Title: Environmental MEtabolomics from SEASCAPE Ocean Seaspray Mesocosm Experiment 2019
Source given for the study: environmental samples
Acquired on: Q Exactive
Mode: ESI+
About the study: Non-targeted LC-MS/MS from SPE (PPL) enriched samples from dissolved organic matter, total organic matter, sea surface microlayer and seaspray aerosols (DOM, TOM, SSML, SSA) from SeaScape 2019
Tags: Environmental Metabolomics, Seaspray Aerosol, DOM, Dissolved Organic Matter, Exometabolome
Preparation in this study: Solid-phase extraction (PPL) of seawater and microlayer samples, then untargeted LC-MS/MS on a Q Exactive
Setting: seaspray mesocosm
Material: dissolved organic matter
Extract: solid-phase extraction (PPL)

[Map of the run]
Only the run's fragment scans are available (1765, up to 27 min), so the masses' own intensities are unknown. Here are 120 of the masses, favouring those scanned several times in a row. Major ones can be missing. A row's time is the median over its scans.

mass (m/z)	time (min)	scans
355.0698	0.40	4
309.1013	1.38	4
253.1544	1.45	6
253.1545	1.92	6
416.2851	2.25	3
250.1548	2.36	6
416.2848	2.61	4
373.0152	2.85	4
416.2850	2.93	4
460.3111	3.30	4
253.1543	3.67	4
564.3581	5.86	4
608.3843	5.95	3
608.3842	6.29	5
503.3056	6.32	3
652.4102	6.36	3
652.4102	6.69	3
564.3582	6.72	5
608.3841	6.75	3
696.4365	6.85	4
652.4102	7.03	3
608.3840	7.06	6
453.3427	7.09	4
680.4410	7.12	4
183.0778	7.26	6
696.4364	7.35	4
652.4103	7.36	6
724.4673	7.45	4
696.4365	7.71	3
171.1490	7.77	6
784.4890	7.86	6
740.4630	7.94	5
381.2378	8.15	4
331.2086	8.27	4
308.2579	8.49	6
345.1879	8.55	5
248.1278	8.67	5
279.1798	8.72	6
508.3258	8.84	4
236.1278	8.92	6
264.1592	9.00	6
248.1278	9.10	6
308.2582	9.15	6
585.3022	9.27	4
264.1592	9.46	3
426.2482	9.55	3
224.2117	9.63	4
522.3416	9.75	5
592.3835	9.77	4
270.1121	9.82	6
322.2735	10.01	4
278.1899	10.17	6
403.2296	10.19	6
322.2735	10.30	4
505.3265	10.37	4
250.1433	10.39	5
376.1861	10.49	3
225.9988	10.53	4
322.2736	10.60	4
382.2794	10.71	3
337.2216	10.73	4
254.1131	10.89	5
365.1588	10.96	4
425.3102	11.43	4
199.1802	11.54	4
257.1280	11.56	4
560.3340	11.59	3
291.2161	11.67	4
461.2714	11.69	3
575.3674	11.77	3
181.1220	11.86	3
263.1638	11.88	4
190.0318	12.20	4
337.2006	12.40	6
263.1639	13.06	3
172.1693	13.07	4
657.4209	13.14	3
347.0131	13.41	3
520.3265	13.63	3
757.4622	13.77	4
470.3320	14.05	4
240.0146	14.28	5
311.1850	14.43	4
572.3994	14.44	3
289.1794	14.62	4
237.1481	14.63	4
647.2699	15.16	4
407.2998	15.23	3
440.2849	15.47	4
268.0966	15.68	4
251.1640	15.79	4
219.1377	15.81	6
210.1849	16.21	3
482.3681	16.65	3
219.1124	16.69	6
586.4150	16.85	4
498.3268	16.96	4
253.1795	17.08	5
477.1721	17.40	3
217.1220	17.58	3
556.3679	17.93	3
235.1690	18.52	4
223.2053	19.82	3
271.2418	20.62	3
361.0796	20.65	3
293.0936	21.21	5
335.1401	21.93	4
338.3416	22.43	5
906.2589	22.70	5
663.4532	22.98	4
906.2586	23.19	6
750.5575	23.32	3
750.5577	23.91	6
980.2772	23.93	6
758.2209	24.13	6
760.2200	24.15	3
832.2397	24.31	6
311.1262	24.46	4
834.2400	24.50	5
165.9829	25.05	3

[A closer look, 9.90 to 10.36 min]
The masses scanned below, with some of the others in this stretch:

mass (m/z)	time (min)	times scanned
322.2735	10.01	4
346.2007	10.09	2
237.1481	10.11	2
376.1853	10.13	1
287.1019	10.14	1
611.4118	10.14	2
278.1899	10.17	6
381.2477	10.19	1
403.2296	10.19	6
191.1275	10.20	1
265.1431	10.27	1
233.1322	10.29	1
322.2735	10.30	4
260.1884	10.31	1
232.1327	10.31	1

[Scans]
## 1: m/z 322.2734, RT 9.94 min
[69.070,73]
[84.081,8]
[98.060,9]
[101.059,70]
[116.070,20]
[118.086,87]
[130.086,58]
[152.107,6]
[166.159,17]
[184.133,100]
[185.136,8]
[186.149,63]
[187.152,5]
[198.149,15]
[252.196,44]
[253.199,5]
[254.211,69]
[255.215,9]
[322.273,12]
Ion formula C20H36NO2+; adduct and structure open.
Fragment ions:
  322.273 C20H36NO2+ (precursor)
  254.211 C15H28NO2+
  252.196 C15H26NO2+
  198.149 C11H20NO2+
  186.149 C10H20NO2+
  184.133 C10H18NO2+
  166.159 C11H20N+
  152.107 C9H14NO+
  130.086 C6H12NO2+
  118.086 C5H12NO2+
  116.070 C5H10NO2+
  101.059 C5H9O2+
  98.060 C5H8NO+
  84.081 C5H10N+
  69.070 C5H9+

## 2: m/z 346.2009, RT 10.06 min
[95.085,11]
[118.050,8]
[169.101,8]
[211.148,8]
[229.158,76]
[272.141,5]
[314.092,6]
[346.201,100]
Ion formula C20H28NO4+; adduct and structure open.
Fragment ions:
  346.201 C20H28NO4+ (precursor)
  229.158 C16H21O+
  211.148 C16H19+
  169.101 C13H13+
  118.050 C4H8NO3+
  95.085 C7H11+

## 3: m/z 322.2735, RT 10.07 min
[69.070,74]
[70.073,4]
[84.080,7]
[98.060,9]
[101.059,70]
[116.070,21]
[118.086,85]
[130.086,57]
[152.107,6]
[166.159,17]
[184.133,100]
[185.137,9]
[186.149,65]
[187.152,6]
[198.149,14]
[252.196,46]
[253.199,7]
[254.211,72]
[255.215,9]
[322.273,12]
Ion C20H36NO2+, likely [M+H]+ of C20H35NO2; structure open.
Fragment ions:
  322.273 C20H36NO2+ (precursor)
  254.211 C15H28NO2+
  252.196 C15H26NO2+
  198.149 C11H20NO2+
  186.149 C10H20NO2+
  184.133 C10H18NO2+
  166.159 C11H20N+
  152.107 C9H14NO+
  130.086 C6H12NO2+
  118.086 C5H12NO2+
  116.070 C5H10NO2+
  101.059 C5H9O2+
  98.060 C5H8NO+
  84.080 C5H10N+
  69.070 C5H9+

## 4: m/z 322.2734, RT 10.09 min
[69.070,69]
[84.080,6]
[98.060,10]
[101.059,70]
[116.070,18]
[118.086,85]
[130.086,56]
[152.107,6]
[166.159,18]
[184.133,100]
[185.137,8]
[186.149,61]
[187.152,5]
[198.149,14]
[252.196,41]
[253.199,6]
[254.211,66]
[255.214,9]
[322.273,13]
Ion C20H36NO2+, likely [M+H]+ of C20H35NO2; structure open.
Fragment ions:
  322.273 C20H36NO2+ (precursor)
  254.211 C15H28NO2+
  252.196 C15H26NO2+
  198.149 C11H20NO2+
  186.149 C10H20NO2+
  184.133 C10H18NO2+
  166.159 C11H20N+
  152.107 C9H14NO+
  130.086 C6H12NO2+
  118.086 C5H12NO2+
  116.070 C5H10NO2+
  101.059 C5H9O2+
  98.060 C5H8NO+
  84.080 C5H10N+
  69.070 C5H9+

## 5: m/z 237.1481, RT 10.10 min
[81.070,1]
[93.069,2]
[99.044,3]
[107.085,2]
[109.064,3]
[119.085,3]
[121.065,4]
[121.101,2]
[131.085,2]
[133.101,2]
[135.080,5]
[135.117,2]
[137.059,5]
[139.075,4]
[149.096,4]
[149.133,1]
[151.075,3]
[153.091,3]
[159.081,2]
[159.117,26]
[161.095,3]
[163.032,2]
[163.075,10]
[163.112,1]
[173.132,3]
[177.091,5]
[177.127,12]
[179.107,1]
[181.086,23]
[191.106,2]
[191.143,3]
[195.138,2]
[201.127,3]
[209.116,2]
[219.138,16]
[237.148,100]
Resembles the [M+H]+ spectrum of Zerumbone epoxide (CC1=CCCC2(C)OC2CC(C)(C)C=CC1=O, m/z 235.1693); the precursor differs by +O -CH2. Formula C14H20O3, [M+H]+. The formula is firmer than the structure.
Fragment ions:
  237.148 C14H21O3+ (precursor)
  219.138 C14H19O2+
  209.116 C12H17O3+
  201.127 C14H17O+
  191.143 C13H19O+
  191.106 C12H15O2+
  181.086 C10H13O3+
  179.107 C11H15O2+
  177.127 C12H17O+
  177.091 C11H13O2+
  173.132 C13H17+
  163.112 C11H15O+
  163.075 C10H11O2+
  161.095 C11H13O+
  159.117 C12H15+
  159.081 C11H11O+
  153.091 C9H13O2+
  151.075 C9H11O2+
  149.096 C10H13O+
  139.075 C8H11O2+
  137.059 C8H9O2+
  135.117 C10H15+
  135.080 C9H11O+
  133.101 C10H13+
  131.085 C10H11+
  121.101 C9H13+
  121.065 C8H9O+
  119.085 C9H11+
  109.064 C7H9O+
  107.085 C8H11+

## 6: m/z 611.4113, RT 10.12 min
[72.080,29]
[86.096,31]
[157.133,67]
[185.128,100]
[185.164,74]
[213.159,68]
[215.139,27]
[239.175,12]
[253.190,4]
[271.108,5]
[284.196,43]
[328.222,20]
Ion C30H55N6O7+, likely [M+H]+ of C30H54N6O7; structure open. Class: Carboxylic acids and derivatives.
Fragment ions:
  328.222 C16H30N3O4+
  284.196 C14H26N3O3+
  253.190 C14H25N2O2+
  239.175 C13H23N2O2+
  215.139 C10H19N2O3+
  213.159 C11H21N2O2+
  185.164 C10H21N2O+
  185.128 C9H17N2O2+
  157.133 C8H17N2O+
  86.096 C5H12N+
  72.080 C4H10N+

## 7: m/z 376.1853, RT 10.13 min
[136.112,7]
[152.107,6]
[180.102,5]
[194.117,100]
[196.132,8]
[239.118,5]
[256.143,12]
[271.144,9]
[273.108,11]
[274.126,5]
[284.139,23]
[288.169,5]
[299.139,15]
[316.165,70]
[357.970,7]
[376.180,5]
Ion formula C19H26N3O5+; adduct and structure open.
Fragment ions:
  316.165 C17H22N3O3+
  299.139 C17H19N2O3+
  284.139 C16H18N3O2+
  271.144 C16H19N2O2+
  256.143 C15H18N3O+
  239.118 C15H15N2O+
  196.132 C11H18NO2+
  194.117 C11H16NO2+
  180.102 C10H14NO2+
  152.107 C9H14NO+
  136.112 C9H14N+

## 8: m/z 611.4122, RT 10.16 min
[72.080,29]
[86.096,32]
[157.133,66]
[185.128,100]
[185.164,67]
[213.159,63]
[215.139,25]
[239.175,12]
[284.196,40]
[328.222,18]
Ion C30H55N6O7+, likely [M+H]+ of C30H54N6O7; structure open. Class: Carboxylic acids and derivatives.
Fragment ions:
  328.222 C16H30N3O4+
  284.196 C14H26N3O3+
  239.175 C13H23N2O2+
  215.139 C10H19N2O3+
  213.159 C11H21N2O2+
  185.164 C10H21N2O+
  185.128 C9H17N2O2+
  157.133 C8H17N2O+
  86.096 C5H12N+
  72.080 C4H10N+

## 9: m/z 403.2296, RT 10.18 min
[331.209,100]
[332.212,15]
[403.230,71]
Ion C18H36NaO8+, likely [M+Na]+ of C18H36O8; structure open.
Fragment ions:
  403.230 C18H36NaO8+ (precursor)
  331.209 C15H32NaO6+

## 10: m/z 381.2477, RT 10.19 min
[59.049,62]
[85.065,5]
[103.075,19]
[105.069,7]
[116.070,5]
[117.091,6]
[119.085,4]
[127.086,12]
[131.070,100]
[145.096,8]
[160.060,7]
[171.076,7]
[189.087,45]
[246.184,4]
Comes out with scan 9, and the two masses fit one molecule, C18H36O8, as [M+Na]+ there and [M+H]+ here. The ion is then C18H37O8+.
Candidates for C18H36O8 [M+H]+, with the chance of each:
  0.15 CC(O)COC(C)COC(C)COC(C)COC(C)COC(C)C(=O)O (in silico)
  0.05 CC(O)COC(C)COC(C)COC(C)C(=O)OC(C)COC(C)CO
  0.80 other
Fragment ions:
  131.070 C6H11O3+
  119.085 C9H11+
  117.091 C6H13O2+
  105.069 C8H9+
  103.075 C5H11O2+
  85.065 C5H9O+
  59.049 C3H7O+

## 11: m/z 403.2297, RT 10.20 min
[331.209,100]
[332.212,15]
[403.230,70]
Ion C18H36NaO8+, likely [M+Na]+ of C18H36O8; structure open.
Fragment ions:
  403.230 C18H36NaO8+ (precursor)
  331.209 C15H32NaO6+

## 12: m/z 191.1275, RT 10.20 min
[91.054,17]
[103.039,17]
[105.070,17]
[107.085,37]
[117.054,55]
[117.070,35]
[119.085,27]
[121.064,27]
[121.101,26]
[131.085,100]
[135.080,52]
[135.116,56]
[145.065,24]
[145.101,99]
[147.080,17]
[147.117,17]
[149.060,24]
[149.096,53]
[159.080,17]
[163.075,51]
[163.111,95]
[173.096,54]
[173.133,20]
Ion formula C9H19O4+; adduct and structure open. A better scan would help confirm this.

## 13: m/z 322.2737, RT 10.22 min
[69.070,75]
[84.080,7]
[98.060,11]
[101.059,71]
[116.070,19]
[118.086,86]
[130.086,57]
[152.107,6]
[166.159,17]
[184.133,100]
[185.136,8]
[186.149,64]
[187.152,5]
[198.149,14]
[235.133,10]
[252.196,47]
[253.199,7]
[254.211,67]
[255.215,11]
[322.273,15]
Ion C20H36NO2+, likely [M+H]+ of C20H35NO2; structure open.
Fragment ions:
  322.273 C20H36NO2+ (precursor)
  254.211 C15H28NO2+
  252.196 C15H26NO2+
  198.149 C11H20NO2+
  186.149 C10H20NO2+
  184.133 C10H18NO2+
  166.159 C11H20N+
  152.107 C9H14NO+
  130.086 C6H12NO2+
  118.086 C5H12NO2+
  116.070 C5H10NO2+
  101.059 C5H9O2+
  98.060 C5H8NO+
  84.080 C5H10N+
  69.070 C5H9+

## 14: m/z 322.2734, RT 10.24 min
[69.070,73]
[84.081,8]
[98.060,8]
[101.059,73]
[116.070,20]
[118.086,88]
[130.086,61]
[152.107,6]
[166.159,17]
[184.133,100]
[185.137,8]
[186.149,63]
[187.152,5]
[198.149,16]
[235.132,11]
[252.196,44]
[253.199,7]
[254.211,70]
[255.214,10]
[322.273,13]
Ion C20H36NO2+, likely [M+H]+ of C20H35NO2; structure open.
Fragment ions:
  322.273 C20H36NO2+ (precursor)
  254.211 C15H28NO2+
  252.196 C15H26NO2+
  198.149 C11H20NO2+
  186.149 C10H20NO2+
  184.133 C10H18NO2+
  166.159 C11H20N+
  152.107 C9H14NO+
  130.086 C6H12NO2+
  118.086 C5H12NO2+
  116.070 C5H10NO2+
  101.059 C5H9O2+
  98.060 C5H8NO+
  84.081 C5H10N+
  69.070 C5H9+

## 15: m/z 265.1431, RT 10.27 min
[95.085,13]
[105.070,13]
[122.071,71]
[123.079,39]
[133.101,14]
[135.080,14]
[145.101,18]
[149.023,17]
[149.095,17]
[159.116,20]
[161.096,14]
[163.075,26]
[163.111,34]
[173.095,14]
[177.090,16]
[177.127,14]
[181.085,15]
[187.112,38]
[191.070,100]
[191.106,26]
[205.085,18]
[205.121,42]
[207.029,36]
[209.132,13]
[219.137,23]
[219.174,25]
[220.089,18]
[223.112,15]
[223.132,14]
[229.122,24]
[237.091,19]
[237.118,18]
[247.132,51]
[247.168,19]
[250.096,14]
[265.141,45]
Ion C15H21O4+, likely [M+H]+ of C15H20O4; structure open.
Fragment ions:
  265.141 C15H21O4+ (precursor)
  247.132 C15H19O3+
  229.122 C15H17O2+
  223.132 C13H19O3+
  219.137 C14H19O2+
  205.085 C12H13O3+
  191.106 C12H15O2+
  191.070 C11H11O3+
  187.112 C13H15O+
  181.085 C10H13O3+
  177.127 C12H17O+
  177.090 C11H13O2+
  173.095 C12H13O+
  163.111 C11H15O+
  163.075 C10H11O2+
  161.096 C11H13O+
  159.116 C12H15+
  149.095 C10H13O+
  149.023 C8H5O3+
  145.101 C11H13+
  135.080 C9H11O+
  133.101 C10H13+
  123.079 C8H11O+
  105.070 C8H9+
  95.085 C7H11+

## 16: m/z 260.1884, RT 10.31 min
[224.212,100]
Precursor loses HCl to 224.212. Candidate ion formulas, none certain: C13H27ClN3+ 0.22.

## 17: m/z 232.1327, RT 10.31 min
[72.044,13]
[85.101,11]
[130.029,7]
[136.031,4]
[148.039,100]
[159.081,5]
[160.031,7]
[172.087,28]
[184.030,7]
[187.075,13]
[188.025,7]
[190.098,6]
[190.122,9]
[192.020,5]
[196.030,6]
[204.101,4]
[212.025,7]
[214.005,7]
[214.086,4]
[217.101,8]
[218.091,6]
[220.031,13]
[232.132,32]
Ion C14H18NO2+, likely [M+H]+ of C14H17NO2; structure open.
Fragment ions:
  232.132 C14H18NO2+ (precursor)
  204.101 C12H14NO2+
  190.122 C12H16NO+
  187.075 C12H11O2+
  159.081 C11H11O+
  148.039 C8H6NO2+
  85.101 C6H13+
  72.044 C3H6NO+

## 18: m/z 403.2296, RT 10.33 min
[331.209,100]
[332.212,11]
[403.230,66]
Ion C18H36NaO8+, likely [M+Na]+ of C18H36O8; structure open.
Fragment ions:
  403.230 C18H36NaO8+ (precursor)
  331.209 C15H32NaO6+

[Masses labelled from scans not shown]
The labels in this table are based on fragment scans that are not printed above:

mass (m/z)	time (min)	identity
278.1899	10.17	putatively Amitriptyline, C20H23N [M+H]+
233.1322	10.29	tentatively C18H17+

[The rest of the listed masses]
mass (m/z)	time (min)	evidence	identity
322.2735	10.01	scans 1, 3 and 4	probably C20H35NO2 [M+H]+
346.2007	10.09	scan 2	C20H28NO4+
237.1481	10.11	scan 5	probably C14H20O3 [M+H]+
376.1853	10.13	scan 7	C19H26N3O5+
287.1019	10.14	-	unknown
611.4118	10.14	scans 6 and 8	probably C30H54N6O7 [M+H]+
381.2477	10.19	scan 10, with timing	probably [M+H]+ of the molecule that gives 403.2296 (C18H36O8)
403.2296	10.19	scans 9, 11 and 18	probably C18H36O8 [M+Na]+
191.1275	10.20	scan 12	probably C9H19O4+
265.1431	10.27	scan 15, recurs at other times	probably C15H20O4 [M+H]+ (perhaps background, or a peak's tail)
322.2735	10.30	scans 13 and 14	probably C20H35NO2 [M+H]+
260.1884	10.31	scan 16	unknown
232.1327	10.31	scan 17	probably C14H17NO2 [M+H]+

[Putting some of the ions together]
- At 10.19 min, 2 masses probably come from one molecule, C18H36O8: 403.2296 [M+Na]+ and 381.2477 [M+H]+.